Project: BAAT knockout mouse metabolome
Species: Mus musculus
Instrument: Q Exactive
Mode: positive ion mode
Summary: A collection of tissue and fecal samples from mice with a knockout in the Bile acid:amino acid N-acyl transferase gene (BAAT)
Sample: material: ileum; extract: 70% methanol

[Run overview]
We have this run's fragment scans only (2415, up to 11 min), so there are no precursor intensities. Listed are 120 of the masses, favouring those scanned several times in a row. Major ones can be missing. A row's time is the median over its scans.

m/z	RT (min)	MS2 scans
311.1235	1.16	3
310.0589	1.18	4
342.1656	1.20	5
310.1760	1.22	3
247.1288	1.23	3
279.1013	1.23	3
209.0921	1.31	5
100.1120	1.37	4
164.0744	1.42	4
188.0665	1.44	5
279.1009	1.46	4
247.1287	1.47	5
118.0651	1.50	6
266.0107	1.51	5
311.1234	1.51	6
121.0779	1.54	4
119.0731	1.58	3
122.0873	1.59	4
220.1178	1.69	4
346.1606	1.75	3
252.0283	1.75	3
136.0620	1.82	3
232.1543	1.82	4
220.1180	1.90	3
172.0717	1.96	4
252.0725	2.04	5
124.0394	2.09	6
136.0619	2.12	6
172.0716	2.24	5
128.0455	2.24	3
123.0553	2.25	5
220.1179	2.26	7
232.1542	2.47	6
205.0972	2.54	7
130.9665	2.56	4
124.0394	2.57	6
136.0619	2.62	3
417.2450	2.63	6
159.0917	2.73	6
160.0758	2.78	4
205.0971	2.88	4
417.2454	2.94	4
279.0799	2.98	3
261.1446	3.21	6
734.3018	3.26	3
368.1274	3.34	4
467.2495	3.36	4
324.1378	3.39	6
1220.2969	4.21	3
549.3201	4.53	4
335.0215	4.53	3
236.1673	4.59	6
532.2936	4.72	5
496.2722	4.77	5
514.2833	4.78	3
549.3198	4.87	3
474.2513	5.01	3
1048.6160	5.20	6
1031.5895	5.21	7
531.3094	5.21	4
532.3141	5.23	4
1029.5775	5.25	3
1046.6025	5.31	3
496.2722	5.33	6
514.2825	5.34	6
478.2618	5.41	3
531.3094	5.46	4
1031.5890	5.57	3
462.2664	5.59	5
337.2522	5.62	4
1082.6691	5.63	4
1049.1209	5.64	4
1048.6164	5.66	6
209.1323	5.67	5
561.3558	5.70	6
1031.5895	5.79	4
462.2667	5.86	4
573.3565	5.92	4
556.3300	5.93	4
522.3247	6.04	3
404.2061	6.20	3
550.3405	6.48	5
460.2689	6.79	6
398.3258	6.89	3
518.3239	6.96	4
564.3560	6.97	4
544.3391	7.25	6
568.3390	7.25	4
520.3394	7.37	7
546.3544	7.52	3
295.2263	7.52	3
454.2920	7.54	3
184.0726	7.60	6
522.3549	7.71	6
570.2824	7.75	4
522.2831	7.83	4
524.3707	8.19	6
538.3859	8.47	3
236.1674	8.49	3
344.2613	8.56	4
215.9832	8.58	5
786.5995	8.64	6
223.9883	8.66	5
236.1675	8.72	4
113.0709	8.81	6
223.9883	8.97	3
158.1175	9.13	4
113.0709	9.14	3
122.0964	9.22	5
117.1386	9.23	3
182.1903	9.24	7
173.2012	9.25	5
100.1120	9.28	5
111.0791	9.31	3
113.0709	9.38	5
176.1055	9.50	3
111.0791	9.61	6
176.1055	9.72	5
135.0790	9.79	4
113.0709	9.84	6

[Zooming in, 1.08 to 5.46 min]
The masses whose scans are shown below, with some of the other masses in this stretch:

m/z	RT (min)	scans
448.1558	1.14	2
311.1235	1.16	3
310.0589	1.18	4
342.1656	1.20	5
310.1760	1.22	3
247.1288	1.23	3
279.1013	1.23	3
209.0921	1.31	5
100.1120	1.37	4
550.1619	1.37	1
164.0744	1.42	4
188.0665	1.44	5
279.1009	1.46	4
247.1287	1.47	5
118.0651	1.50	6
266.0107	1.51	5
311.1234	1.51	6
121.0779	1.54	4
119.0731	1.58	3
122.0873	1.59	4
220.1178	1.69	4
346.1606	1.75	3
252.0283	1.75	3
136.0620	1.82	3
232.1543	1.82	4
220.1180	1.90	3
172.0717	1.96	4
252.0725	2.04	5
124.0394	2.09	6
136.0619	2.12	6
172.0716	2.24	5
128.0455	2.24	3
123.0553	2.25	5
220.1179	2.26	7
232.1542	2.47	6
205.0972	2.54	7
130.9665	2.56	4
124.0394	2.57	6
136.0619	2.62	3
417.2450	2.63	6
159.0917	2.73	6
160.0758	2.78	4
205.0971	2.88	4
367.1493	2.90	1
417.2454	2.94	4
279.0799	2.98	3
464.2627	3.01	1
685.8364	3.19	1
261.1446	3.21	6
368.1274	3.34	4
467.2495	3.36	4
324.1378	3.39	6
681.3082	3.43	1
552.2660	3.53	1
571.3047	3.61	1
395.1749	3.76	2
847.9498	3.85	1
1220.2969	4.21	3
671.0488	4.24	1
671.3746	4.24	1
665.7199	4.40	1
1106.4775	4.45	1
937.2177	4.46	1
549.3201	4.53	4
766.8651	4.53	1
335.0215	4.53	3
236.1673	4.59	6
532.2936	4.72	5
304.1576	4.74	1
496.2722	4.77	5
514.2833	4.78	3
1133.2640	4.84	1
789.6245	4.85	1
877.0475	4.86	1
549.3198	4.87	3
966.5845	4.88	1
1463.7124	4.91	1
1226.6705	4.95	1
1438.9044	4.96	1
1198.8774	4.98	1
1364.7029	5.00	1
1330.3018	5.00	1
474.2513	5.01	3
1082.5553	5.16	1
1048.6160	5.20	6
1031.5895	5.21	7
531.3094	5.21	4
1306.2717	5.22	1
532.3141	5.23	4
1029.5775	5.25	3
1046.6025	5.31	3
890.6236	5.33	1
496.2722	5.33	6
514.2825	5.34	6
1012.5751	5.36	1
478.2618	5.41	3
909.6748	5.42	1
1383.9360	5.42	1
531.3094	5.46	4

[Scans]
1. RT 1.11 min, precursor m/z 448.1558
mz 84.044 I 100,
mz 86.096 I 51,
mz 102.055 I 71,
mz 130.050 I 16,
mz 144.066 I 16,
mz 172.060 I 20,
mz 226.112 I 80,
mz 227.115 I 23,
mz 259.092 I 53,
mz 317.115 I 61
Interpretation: Fragments with one fitting formula: 172.060 C7H10NO4+, 144.066 C6H10NO3+, 130.050 C5H8NO3+, 102.055 C4H8NO2+, 86.096 C5H12N+, 84.044 C4H6NO+. Possible markers: 86.096 (leucine or isoleucine immonium), 84.044 (glutamate or glutamine fragment).

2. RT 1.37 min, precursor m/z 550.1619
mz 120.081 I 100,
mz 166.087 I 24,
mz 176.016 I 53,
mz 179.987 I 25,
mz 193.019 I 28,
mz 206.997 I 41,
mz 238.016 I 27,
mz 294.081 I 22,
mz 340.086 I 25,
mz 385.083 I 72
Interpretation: Fragments with one fitting formula: 166.087 C9H12NO2+, 120.081 C8H10N+. Possible markers: 120.081 (phenylalanine immonium).

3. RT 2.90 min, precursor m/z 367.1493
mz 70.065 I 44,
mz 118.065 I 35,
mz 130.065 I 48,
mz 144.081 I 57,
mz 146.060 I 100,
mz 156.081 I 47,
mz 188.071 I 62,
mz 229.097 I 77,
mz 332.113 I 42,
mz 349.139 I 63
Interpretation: Tentatively 1-beta-D-Glucopyranosyl-L-tryptophan, NC(Cc1cn(C2OC(CO)C(O)C(O)C2O)c2ccccc12)C(=O)O (C17H22N2O7, [M+H]+). Likely class: Nucleoside and nucleotide analogues.
Peaks:
- 349.139 C17H21N2O6+ (loss of H2O)
- 332.113 C17H18NO6+ (loss of H2O + NH3)
- 229.097 C13H13N2O2+
- 188.071 C11H10NO2+
- 156.081 C11H10N+
- 146.060 C9H8NO+
- 144.081 C10H10N+
- 130.065 C9H8N+
- 118.065 C8H8N+
- 70.065 C4H8N+
Possible structures for C17H22N2O7 [M+H]+ (probability):
- 1-beta-D-Glucopyranosyl-L-tryptophan, NC(Cc1cn(C2OC(CO)C(O)C(O)C2O)c2ccccc12)C(=O)O: 0.67
- Tryptophan 2-C-mannoside, NC(Cc1c(C2OC(CO)C(O)C(O)C2O)[nH]c2ccccc12)C(=O)O: 0.09
- something else: 0.24

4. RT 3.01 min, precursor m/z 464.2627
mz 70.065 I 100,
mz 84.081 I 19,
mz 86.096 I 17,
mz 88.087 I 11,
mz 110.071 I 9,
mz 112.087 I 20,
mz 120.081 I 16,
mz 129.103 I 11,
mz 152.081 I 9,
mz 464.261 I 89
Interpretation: Likely formula C21H33N7O5 ([M+H]+, ion C21H34N7O5+). Likely class: Polypeptides.
Peaks:
- 464.261 C21H34N7O5+ (precursor)
- 129.103 C6H13N2O+
- 120.081 C8H10N+
- 112.087 C5H10N3+
- 110.071 C5H8N3+
- 88.087 C3H10N3+
- 86.096 C5H12N+
- 84.081 C5H10N+
- 70.065 C4H8N+

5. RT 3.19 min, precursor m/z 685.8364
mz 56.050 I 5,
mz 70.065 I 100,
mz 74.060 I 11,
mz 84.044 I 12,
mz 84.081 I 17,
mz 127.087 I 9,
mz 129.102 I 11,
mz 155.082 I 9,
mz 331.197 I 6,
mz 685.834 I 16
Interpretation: Fragments with one fitting formula: 155.082 C7H11N2O2+, 129.102 C6H13N2O+, 84.081 C5H10N+, 84.044 C4H6NO+, 74.060 C3H8NO+, 70.065 C4H8N+, 56.050 C3H6N+. Possible markers: 84.081 (lysine or pipecolate immonium), 70.065 (proline immonium).

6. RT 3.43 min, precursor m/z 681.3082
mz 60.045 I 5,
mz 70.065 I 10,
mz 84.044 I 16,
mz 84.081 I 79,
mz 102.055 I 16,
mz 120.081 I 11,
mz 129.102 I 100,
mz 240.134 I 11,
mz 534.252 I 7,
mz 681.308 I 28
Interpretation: Ion formula probably C28H46N6NaO12+. Another ion of the same compound would help confirm this.
Peaks:
- 681.308 C28H46N6NaO12+ (precursor)
- 240.134 C11H18N3O3+
- 129.102 C6H13N2O+
- 120.081 C8H10N+
- 102.055 C4H8NO2+
- 84.081 C5H10N+
- 84.044 C4H6NO+
- 70.065 C4H8N+
- 60.045 C2H6NO+

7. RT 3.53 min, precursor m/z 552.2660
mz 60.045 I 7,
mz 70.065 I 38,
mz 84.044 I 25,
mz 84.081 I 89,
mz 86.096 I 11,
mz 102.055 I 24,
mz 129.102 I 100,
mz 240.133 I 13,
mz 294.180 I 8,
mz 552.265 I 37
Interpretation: Fragments with one fitting formula: 129.102 C6H13N2O+, 102.055 C4H8NO2+, 86.096 C5H12N+, 84.081 C5H10N+, 84.044 C4H6NO+, 70.065 C4H8N+, 60.045 C2H6NO+. Possible markers: 84.081 (lysine or pipecolate immonium), 84.044 (glutamate or glutamine fragment), 70.065 (proline immonium). Candidate ion formulas, none certain: C25H38N5O9+ 0.23.

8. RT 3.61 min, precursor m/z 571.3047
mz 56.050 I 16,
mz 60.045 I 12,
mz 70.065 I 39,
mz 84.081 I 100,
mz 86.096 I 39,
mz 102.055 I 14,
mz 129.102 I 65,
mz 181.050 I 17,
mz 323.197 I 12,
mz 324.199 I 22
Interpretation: Fragments with one fitting formula: 129.102 C6H13N2O+, 102.055 C4H8NO2+, 86.096 C5H12N+, 84.081 C5H10N+, 70.065 C4H8N+, 60.045 C2H6NO+, 56.050 C3H6N+. Possible markers: 86.096 (leucine or isoleucine immonium), 84.081 (lysine or pipecolate immonium), 70.065 (proline immonium). Candidate ion formulas, none certain: C28H47N2O8S+ 0.36.

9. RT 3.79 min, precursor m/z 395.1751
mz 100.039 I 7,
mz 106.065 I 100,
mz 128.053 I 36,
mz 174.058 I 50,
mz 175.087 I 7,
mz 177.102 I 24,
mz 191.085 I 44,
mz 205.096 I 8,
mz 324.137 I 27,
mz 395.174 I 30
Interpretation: Likely formula C18H26N4O4S ([M+H]+, ion C18H27N4O4S+). Likely class: Carboxylic acids and derivatives.
Peaks:
- 395.174 C18H27N4O4S+ (precursor)
- 324.137 C15H22N3O3S+ (loss of C3H5NO)
- 205.096 C11H13N2O2+
- 177.102 C10H13N2O+
- 175.087 C10H11N2O+
- 174.058 C7H12NO2S+
- 128.053 C6H10NS+
- 106.065 C7H8N+
- 100.039 C4H6NO2+
Possible structures for C18H26N4O4S [M+H]+ (probability):
- CC(N)C(=O)NC(C(=O)NCC1NC(C(=O)O)C(C)(C)S1)c1ccccc1 (in silico): 0.19
- something else: 0.81

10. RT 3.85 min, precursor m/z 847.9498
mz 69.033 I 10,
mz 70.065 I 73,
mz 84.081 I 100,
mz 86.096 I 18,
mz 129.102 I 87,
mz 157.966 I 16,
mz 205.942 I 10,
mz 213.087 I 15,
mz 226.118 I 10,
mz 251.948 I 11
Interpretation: Fragments with one fitting formula: 129.102 C6H13N2O+, 86.096 C5H12N+, 84.081 C5H10N+, 70.065 C4H8N+, 69.033 C4H5O+. Possible markers: 86.096 (leucine or isoleucine immonium), 84.081 (lysine or pipecolate immonium), 70.065 (proline immonium).

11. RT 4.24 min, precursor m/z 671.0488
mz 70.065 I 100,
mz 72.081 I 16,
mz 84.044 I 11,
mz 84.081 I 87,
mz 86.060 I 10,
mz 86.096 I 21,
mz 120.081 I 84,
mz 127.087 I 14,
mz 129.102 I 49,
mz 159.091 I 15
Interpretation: Fragments with one fitting formula: 159.091 C10H11N2+, 129.102 C6H13N2O+, 127.087 C6H11N2O+, 120.081 C8H10N+, 86.096 C5H12N+, 86.060 C4H8NO+, 84.081 C5H10N+, 84.044 C4H6NO+, 72.081 C4H10N+, 70.065 C4H8N+. Possible markers: 159.091 (tryptophan immonium), 120.081 (phenylalanine immonium), 86.096 (leucine or isoleucine immonium).

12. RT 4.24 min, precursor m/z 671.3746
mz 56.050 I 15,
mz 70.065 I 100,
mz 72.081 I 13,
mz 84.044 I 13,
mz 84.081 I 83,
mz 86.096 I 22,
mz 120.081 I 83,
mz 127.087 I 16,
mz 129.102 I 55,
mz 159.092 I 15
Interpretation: Fragments with one fitting formula: 159.092 C10H11N2+, 129.102 C6H13N2O+, 127.087 C6H11N2O+, 120.081 C8H10N+, 86.096 C5H12N+, 84.081 C5H10N+, 84.044 C4H6NO+, 72.081 C4H10N+, 70.065 C4H8N+, 56.050 C3H6N+. Possible markers: 120.081 (phenylalanine immonium), 86.096 (leucine or isoleucine immonium), 84.081 (lysine or pipecolate immonium). Candidate ion formulas, none certain: C33H55N2O12+ 0.25.

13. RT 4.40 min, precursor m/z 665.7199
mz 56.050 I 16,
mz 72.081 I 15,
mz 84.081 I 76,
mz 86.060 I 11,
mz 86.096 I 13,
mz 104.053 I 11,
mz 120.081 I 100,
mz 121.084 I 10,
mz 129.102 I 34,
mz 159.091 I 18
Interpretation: Fragments with one fitting formula: 159.091 C10H11N2+, 129.102 C6H13N2O+, 120.081 C8H10N+, 86.096 C5H12N+, 86.060 C4H8NO+, 84.081 C5H10N+, 72.081 C4H10N+, 56.050 C3H6N+. Possible markers: 159.091 (tryptophan immonium), 120.081 (phenylalanine immonium), 84.081 (lysine or pipecolate immonium).

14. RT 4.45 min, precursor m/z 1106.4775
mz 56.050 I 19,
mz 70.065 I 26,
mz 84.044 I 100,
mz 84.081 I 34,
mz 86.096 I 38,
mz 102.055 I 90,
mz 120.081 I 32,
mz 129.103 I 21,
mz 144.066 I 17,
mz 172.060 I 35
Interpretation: Fragments with one fitting formula: 172.060 C7H10NO4+, 144.066 C6H10NO3+, 120.081 C8H10N+, 102.055 C4H8NO2+, 86.096 C5H12N+, 84.081 C5H10N+, 84.044 C4H6NO+, 70.065 C4H8N+, 56.050 C3H6N+. Possible markers: 120.081 (phenylalanine immonium), 86.096 (leucine or isoleucine immonium), 84.081 (lysine or pipecolate immonium).

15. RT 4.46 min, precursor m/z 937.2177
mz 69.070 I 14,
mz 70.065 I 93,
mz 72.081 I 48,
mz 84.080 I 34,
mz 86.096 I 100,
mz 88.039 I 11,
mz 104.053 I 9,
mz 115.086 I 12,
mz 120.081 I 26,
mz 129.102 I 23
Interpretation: Fragments with one fitting formula: 129.102 C6H13N2O+, 120.081 C8H10N+, 115.086 C5H11N2O+, 88.039 C3H6NO2+, 86.096 C5H12N+, 84.080 C5H10N+, 72.081 C4H10N+, 70.065 C4H8N+, 69.070 C5H9+. Possible markers: 120.081 (phenylalanine immonium), 86.096 (leucine or isoleucine immonium), 84.080 (lysine or pipecolate immonium).

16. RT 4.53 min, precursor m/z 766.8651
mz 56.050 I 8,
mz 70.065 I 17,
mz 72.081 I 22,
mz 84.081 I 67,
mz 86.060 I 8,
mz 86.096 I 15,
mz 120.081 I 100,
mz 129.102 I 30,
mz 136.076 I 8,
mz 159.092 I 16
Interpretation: Fragments with one fitting formula: 159.092 C10H11N2+, 129.102 C6H13N2O+, 120.081 C8H10N+, 86.096 C5H12N+, 86.060 C4H8NO+, 84.081 C5H10N+, 72.081 C4H10N+, 70.065 C4H8N+, 56.050 C3H6N+. Possible markers: 159.092 (tryptophan immonium), 120.081 (phenylalanine immonium), 84.081 (lysine or pipecolate immonium).

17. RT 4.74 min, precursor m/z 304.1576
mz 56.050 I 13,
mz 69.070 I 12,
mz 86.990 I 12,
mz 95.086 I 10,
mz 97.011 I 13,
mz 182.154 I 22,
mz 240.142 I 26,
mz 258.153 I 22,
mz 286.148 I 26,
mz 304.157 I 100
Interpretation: Likely formula C14H25NO4S ([M+H]+, ion C14H26NO4S+). Likely class: Carboxylic acids and derivatives.
Peaks:
- 304.157 C14H26NO4S+ (precursor)
- 258.153 C13H24NO2S+ (loss of CH2O2)
- 240.142 C13H22NOS+ (loss of CH2O2 + H2O)
- 182.154 C11H20NO+
- 97.011 C5H5S+
- 95.086 C7H11+
- 86.990 C3H3OS+
- 69.070 C5H9+
- 56.050 C3H6N+
Possible structures for C14H25NO4S [M+H]+ (probability):
- O=C(O)CCCCCCCCCC1NC(C(=O)O)CS1 (in silico): 0.20
- something else: 0.80

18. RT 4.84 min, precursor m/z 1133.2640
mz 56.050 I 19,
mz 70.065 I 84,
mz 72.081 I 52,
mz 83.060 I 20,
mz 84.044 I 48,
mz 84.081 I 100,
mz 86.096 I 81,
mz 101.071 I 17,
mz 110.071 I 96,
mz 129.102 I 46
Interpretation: Fragments with one fitting formula: 129.102 C6H13N2O+, 110.071 C5H8N3+, 101.071 C4H9N2O+, 86.096 C5H12N+, 84.081 C5H10N+, 84.044 C4H6NO+, 83.060 C4H7N2+, 72.081 C4H10N+, 70.065 C4H8N+, 56.050 C3H6N+. Possible markers: 110.071 (histidine immonium), 86.096 (leucine or isoleucine immonium), 84.081 (lysine or pipecolate immonium).

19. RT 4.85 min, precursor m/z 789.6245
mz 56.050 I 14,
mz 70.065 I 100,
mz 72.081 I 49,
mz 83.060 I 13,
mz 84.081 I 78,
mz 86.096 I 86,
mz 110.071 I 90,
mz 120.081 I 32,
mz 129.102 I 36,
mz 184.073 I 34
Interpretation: Fragments with one fitting formula: 129.102 C6H13N2O+, 120.081 C8H10N+, 110.071 C5H8N3+, 86.096 C5H12N+, 84.081 C5H10N+, 83.060 C4H7N2+, 72.081 C4H10N+, 70.065 C4H8N+, 56.050 C3H6N+. Possible markers: 120.081 (phenylalanine immonium), 110.071 (histidine immonium), 84.081 (lysine or pipecolate immonium).

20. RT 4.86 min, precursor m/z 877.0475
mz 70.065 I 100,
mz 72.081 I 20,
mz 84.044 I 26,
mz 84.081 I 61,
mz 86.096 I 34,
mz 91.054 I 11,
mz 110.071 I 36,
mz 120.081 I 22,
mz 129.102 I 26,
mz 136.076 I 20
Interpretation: Fragments with one fitting formula: 136.076 C8H10NO+, 129.102 C6H13N2O+, 120.081 C8H10N+, 110.071 C5H8N3+, 91.054 C7H7+, 86.096 C5H12N+, 84.081 C5H10N+, 84.044 C4H6NO+, 72.081 C4H10N+, 70.065 C4H8N+. Possible markers: 136.076 (tyrosine immonium), 120.081 (phenylalanine immonium), 110.071 (histidine immonium).

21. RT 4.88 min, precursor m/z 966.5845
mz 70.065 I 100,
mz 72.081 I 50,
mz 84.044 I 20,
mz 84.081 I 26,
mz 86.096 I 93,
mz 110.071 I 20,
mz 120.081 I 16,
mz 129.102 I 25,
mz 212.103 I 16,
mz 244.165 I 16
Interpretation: Fragments with one fitting formula: 129.102 C6H13N2O+, 120.081 C8H10N+, 110.071 C5H8N3+, 86.096 C5H12N+, 84.081 C5H10N+, 84.044 C4H6NO+, 72.081 C4H10N+, 70.065 C4H8N+. Possible markers: 120.081 (phenylalanine immonium), 110.071 (histidine immonium), 86.096 (leucine or isoleucine immonium).

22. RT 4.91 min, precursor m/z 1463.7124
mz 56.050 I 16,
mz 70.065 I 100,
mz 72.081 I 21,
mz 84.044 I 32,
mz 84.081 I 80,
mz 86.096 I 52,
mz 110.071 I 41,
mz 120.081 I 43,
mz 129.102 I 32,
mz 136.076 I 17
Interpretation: Fragments with one fitting formula: 136.076 C8H10NO+, 129.102 C6H13N2O+, 120.081 C8H10N+, 110.071 C5H8N3+, 86.096 C5H12N+, 84.081 C5H10N+, 84.044 C4H6NO+, 72.081 C4H10N+, 70.065 C4H8N+, 56.050 C3H6N+. Possible markers: 136.076 (tyrosine immonium), 120.081 (phenylalanine immonium), 110.071 (histidine immonium).

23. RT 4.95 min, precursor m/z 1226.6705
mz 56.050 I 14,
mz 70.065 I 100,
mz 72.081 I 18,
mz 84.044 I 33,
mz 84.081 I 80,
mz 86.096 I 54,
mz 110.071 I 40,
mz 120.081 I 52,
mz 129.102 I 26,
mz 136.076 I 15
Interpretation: Fragments with one fitting formula: 136.076 C8H10NO+, 129.102 C6H13N2O+, 120.081 C8H10N+, 110.071 C5H8N3+, 86.096 C5H12N+, 84.081 C5H10N+, 84.044 C4H6NO+, 72.081 C4H10N+, 70.065 C4H8N+, 56.050 C3H6N+. Possible markers: 120.081 (phenylalanine immonium), 110.071 (histidine immonium), 86.096 (leucine or isoleucine immonium).

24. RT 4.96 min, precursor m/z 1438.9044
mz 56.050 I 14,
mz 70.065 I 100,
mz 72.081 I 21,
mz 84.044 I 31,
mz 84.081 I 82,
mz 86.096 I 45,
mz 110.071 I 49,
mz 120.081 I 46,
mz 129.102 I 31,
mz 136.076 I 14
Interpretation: Fragments with one fitting formula: 136.076 C8H10NO+, 129.102 C6H13N2O+, 120.081 C8H10N+, 110.071 C5H8N3+, 86.096 C5H12N+, 84.081 C5H10N+, 84.044 C4H6NO+, 72.081 C4H10N+, 70.065 C4H8N+, 56.050 C3H6N+. Possible markers: 120.081 (phenylalanine immonium), 110.071 (histidine immonium), 86.096 (leucine or isoleucine immonium).

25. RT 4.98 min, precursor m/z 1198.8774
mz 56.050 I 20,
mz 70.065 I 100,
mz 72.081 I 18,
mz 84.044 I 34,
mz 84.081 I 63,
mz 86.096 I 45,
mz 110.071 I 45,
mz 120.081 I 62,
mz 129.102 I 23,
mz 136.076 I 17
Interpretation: Fragments with one fitting formula: 136.076 C8H10NO+, 129.102 C6H13N2O+, 120.081 C8H10N+, 110.071 C5H8N3+, 86.096 C5H12N+, 84.081 C5H10N+, 84.044 C4H6NO+, 72.081 C4H10N+, 70.065 C4H8N+, 56.050 C3H6N+. Possible markers: 136.076 (tyrosine immonium), 120.081 (phenylalanine immonium), 110.071 (histidine immonium).

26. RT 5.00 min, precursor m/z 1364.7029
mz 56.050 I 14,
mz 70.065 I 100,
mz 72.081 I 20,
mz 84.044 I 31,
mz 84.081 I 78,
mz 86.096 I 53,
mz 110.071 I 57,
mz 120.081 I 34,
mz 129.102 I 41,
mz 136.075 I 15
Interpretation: Ion formula probably C60H98N15O21+.
Peaks:
- 136.075 C8H10NO+
- 129.102 C6H13N2O+
- 120.081 C8H10N+
- 110.071 C5H8N3+
- 86.096 C5H12N+
- 84.081 C5H10N+
- 84.044 C4H6NO+
- 72.081 C4H10N+
- 70.065 C4H8N+
- 56.050 C3H6N+

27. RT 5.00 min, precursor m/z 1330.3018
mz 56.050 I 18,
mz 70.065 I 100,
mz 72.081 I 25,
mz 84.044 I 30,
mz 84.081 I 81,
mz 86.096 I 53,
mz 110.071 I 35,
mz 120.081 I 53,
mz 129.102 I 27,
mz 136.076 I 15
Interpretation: Fragments with one fitting formula: 136.076 C8H10NO+, 129.102 C6H13N2O+, 120.081 C8H10N+, 110.071 C5H8N3+, 86.096 C5H12N+, 84.081 C5H10N+, 84.044 C4H6NO+, 72.081 C4H10N+, 70.065 C4H8N+, 56.050 C3H6N+. Possible markers: 136.076 (tyrosine immonium), 120.081 (phenylalanine immonium), 110.071 (histidine immonium).

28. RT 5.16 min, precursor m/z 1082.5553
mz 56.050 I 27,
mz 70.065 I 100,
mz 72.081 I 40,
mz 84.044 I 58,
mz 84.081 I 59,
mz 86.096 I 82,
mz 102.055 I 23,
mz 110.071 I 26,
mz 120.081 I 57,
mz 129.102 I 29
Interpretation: Fragments with one fitting formula: 129.102 C6H13N2O+, 120.081 C8H10N+, 110.071 C5H8N3+, 102.055 C4H8NO2+, 86.096 C5H12N+, 84.081 C5H10N+, 84.044 C4H6NO+, 72.081 C4H10N+, 70.065 C4H8N+, 56.050 C3H6N+. Possible markers: 120.081 (phenylalanine immonium), 110.071 (histidine immonium), 86.096 (leucine or isoleucine immonium).

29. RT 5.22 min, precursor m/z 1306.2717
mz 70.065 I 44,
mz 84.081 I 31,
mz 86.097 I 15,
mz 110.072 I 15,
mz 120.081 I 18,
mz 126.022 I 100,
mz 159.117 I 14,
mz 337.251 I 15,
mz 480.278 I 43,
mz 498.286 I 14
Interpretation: Fragments with one fitting formula: 159.117 C12H15+, 120.081 C8H10N+, 110.072 C5H8N3+, 86.097 C5H12N+, 84.081 C5H10N+, 70.065 C4H8N+. Possible markers: 120.081 (phenylalanine immonium), 110.072 (histidine immonium), 84.081 (lysine or pipecolate immonium).

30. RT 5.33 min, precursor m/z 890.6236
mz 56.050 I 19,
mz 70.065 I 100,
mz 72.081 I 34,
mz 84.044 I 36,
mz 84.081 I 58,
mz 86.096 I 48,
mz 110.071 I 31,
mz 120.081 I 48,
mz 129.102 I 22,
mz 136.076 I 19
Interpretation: Fragments with one fitting formula: 136.076 C8H10NO+, 129.102 C6H13N2O+, 120.081 C8H10N+, 110.071 C5H8N3+, 86.096 C5H12N+, 84.081 C5H10N+, 84.044 C4H6NO+, 72.081 C4H10N+, 70.065 C4H8N+, 56.050 C3H6N+. Possible markers: 136.076 (tyrosine immonium), 120.081 (phenylalanine immonium), 110.071 (histidine immonium).

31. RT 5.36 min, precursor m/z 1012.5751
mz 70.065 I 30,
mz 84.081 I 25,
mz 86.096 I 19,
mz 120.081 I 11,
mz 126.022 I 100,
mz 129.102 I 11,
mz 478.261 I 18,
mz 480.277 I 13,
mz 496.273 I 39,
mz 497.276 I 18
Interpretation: Fragments with one fitting formula: 129.102 C6H13N2O+, 120.081 C8H10N+, 86.096 C5H12N+, 84.081 C5H10N+, 70.065 C4H8N+. Possible markers: 86.096 (leucine or isoleucine immonium), 84.081 (lysine or pipecolate immonium), 70.065 (proline immonium).

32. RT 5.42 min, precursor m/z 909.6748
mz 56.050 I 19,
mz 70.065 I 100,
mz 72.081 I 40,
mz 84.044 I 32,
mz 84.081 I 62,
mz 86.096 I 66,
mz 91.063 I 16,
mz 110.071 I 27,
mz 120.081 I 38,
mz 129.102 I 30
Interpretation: Fragments with one fitting formula: 129.102 C6H13N2O+, 120.081 C8H10N+, 110.071 C5H8N3+, 86.096 C5H12N+, 84.081 C5H10N+, 84.044 C4H6NO+, 72.081 C4H10N+, 70.065 C4H8N+, 56.050 C3H6N+. Possible markers: 120.081 (phenylalanine immonium), 110.071 (histidine immonium), 86.096 (leucine or isoleucine immonium).

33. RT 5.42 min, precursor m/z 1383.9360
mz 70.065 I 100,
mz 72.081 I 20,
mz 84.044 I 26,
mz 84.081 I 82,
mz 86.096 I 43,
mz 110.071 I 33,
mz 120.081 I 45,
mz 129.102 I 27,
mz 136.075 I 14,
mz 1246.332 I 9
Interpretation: Fragments with one fitting formula: 136.075 C8H10NO+, 129.102 C6H13N2O+, 120.081 C8H10N+, 110.071 C5H8N3+, 86.096 C5H12N+, 84.081 C5H10N+, 84.044 C4H6NO+, 72.081 C4H10N+, 70.065 C4H8N+. Possible markers: 120.081 (phenylalanine immonium), 110.071 (histidine immonium), 86.096 (leucine or isoleucine immonium).

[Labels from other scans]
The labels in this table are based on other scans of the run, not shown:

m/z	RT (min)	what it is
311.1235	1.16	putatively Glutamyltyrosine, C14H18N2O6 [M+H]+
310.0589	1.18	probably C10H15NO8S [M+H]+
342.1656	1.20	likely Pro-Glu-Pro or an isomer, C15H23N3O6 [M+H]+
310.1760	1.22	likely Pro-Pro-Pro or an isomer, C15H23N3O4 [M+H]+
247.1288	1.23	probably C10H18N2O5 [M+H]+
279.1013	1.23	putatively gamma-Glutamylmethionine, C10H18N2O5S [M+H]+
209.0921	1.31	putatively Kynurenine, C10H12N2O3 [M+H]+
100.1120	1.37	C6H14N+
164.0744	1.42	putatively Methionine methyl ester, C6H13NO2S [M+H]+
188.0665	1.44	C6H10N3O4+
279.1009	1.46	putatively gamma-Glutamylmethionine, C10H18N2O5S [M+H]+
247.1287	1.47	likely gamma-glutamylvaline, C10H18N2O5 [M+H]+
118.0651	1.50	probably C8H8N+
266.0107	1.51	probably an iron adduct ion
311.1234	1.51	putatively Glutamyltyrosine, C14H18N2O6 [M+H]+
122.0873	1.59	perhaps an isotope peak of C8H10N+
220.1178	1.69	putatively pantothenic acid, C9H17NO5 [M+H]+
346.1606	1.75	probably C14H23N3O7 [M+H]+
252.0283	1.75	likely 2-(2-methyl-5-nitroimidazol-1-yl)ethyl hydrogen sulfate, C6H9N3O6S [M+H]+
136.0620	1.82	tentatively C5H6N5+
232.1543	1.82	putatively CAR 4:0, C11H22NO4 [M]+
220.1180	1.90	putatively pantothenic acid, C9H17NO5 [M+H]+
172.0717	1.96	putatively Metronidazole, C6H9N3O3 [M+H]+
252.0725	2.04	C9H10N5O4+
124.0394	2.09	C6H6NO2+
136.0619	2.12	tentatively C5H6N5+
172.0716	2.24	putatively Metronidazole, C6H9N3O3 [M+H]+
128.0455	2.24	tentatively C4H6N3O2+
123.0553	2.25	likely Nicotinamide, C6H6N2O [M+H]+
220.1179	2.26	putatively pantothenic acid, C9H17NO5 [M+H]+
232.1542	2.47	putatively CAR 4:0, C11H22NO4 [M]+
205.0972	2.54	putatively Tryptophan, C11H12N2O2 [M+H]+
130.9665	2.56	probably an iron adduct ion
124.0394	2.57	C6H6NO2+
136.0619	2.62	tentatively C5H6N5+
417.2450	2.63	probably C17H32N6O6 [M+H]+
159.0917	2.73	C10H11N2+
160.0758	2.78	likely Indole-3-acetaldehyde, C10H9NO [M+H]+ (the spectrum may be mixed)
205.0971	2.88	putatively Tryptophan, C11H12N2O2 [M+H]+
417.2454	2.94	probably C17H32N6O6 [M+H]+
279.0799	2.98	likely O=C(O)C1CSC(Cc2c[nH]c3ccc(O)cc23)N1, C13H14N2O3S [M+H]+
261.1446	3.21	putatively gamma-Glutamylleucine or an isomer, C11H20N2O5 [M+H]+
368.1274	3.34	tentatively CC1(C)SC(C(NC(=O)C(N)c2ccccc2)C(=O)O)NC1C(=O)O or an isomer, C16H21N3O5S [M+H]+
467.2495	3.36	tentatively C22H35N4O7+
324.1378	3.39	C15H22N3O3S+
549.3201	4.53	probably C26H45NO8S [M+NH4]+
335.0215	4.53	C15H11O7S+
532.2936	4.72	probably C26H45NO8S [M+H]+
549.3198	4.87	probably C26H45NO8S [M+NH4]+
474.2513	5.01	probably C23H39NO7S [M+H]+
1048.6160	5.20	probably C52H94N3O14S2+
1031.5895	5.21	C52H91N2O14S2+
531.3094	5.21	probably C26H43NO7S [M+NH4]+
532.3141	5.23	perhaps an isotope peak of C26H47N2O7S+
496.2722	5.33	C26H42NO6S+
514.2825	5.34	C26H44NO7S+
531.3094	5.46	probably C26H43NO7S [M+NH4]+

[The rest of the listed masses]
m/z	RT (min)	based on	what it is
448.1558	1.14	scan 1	no label
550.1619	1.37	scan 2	no label
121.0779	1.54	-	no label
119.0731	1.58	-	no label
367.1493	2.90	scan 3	tentatively 1-beta-D-Glucopyranosyl-L-tryptophan, C17H22N2O7 [M+H]+
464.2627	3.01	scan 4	probably C21H33N7O5 [M+H]+
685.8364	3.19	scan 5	no label
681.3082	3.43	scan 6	tentatively C28H46N6NaO12+
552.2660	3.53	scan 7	no label
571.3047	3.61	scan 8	no label
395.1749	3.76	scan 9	probably C18H26N4O4S [M+H]+
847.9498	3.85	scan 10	no label
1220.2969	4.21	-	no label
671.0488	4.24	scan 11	no label
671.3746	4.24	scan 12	no label
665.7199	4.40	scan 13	no label
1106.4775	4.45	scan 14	no label
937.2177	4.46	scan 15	no label
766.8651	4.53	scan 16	no label
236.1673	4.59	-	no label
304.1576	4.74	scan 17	probably C14H25NO4S [M+H]+
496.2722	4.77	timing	probably [M+H-2H2O]+ of the molecule that gives 532.2936 (C26H45NO8S)
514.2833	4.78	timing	probably [M+H-H2O]+ of the molecule that gives 532.2936 (C26H45NO8S)
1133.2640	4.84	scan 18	no label
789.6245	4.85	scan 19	no label
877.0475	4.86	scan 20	no label
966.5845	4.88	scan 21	no label
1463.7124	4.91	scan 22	no label
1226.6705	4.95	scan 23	no label
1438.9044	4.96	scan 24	no label
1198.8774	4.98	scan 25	no label
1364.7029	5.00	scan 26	tentatively C60H98N15O21+
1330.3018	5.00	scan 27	no label
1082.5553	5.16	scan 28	no label
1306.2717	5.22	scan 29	no label
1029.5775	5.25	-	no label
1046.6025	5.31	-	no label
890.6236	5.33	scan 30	no label
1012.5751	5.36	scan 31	no label
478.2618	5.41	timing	probably [M+H-2H2O]+ of the molecule that gives 531.3094 (C26H43NO7S)
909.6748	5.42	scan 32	no label
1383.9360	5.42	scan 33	no label

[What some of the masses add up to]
- At 4.72 min, 3 masses probably come from one molecule, C26H45NO8S: 532.2936 [M+H]+, 514.2833 [M+H-H2O]+ and 496.2722 [M+H-2H2O]+.
- At 5.46 min, 2 masses probably come from one molecule, C26H43NO7S: 531.3094 [M+NH4]+ and 478.2618 [M+H-2H2O]+.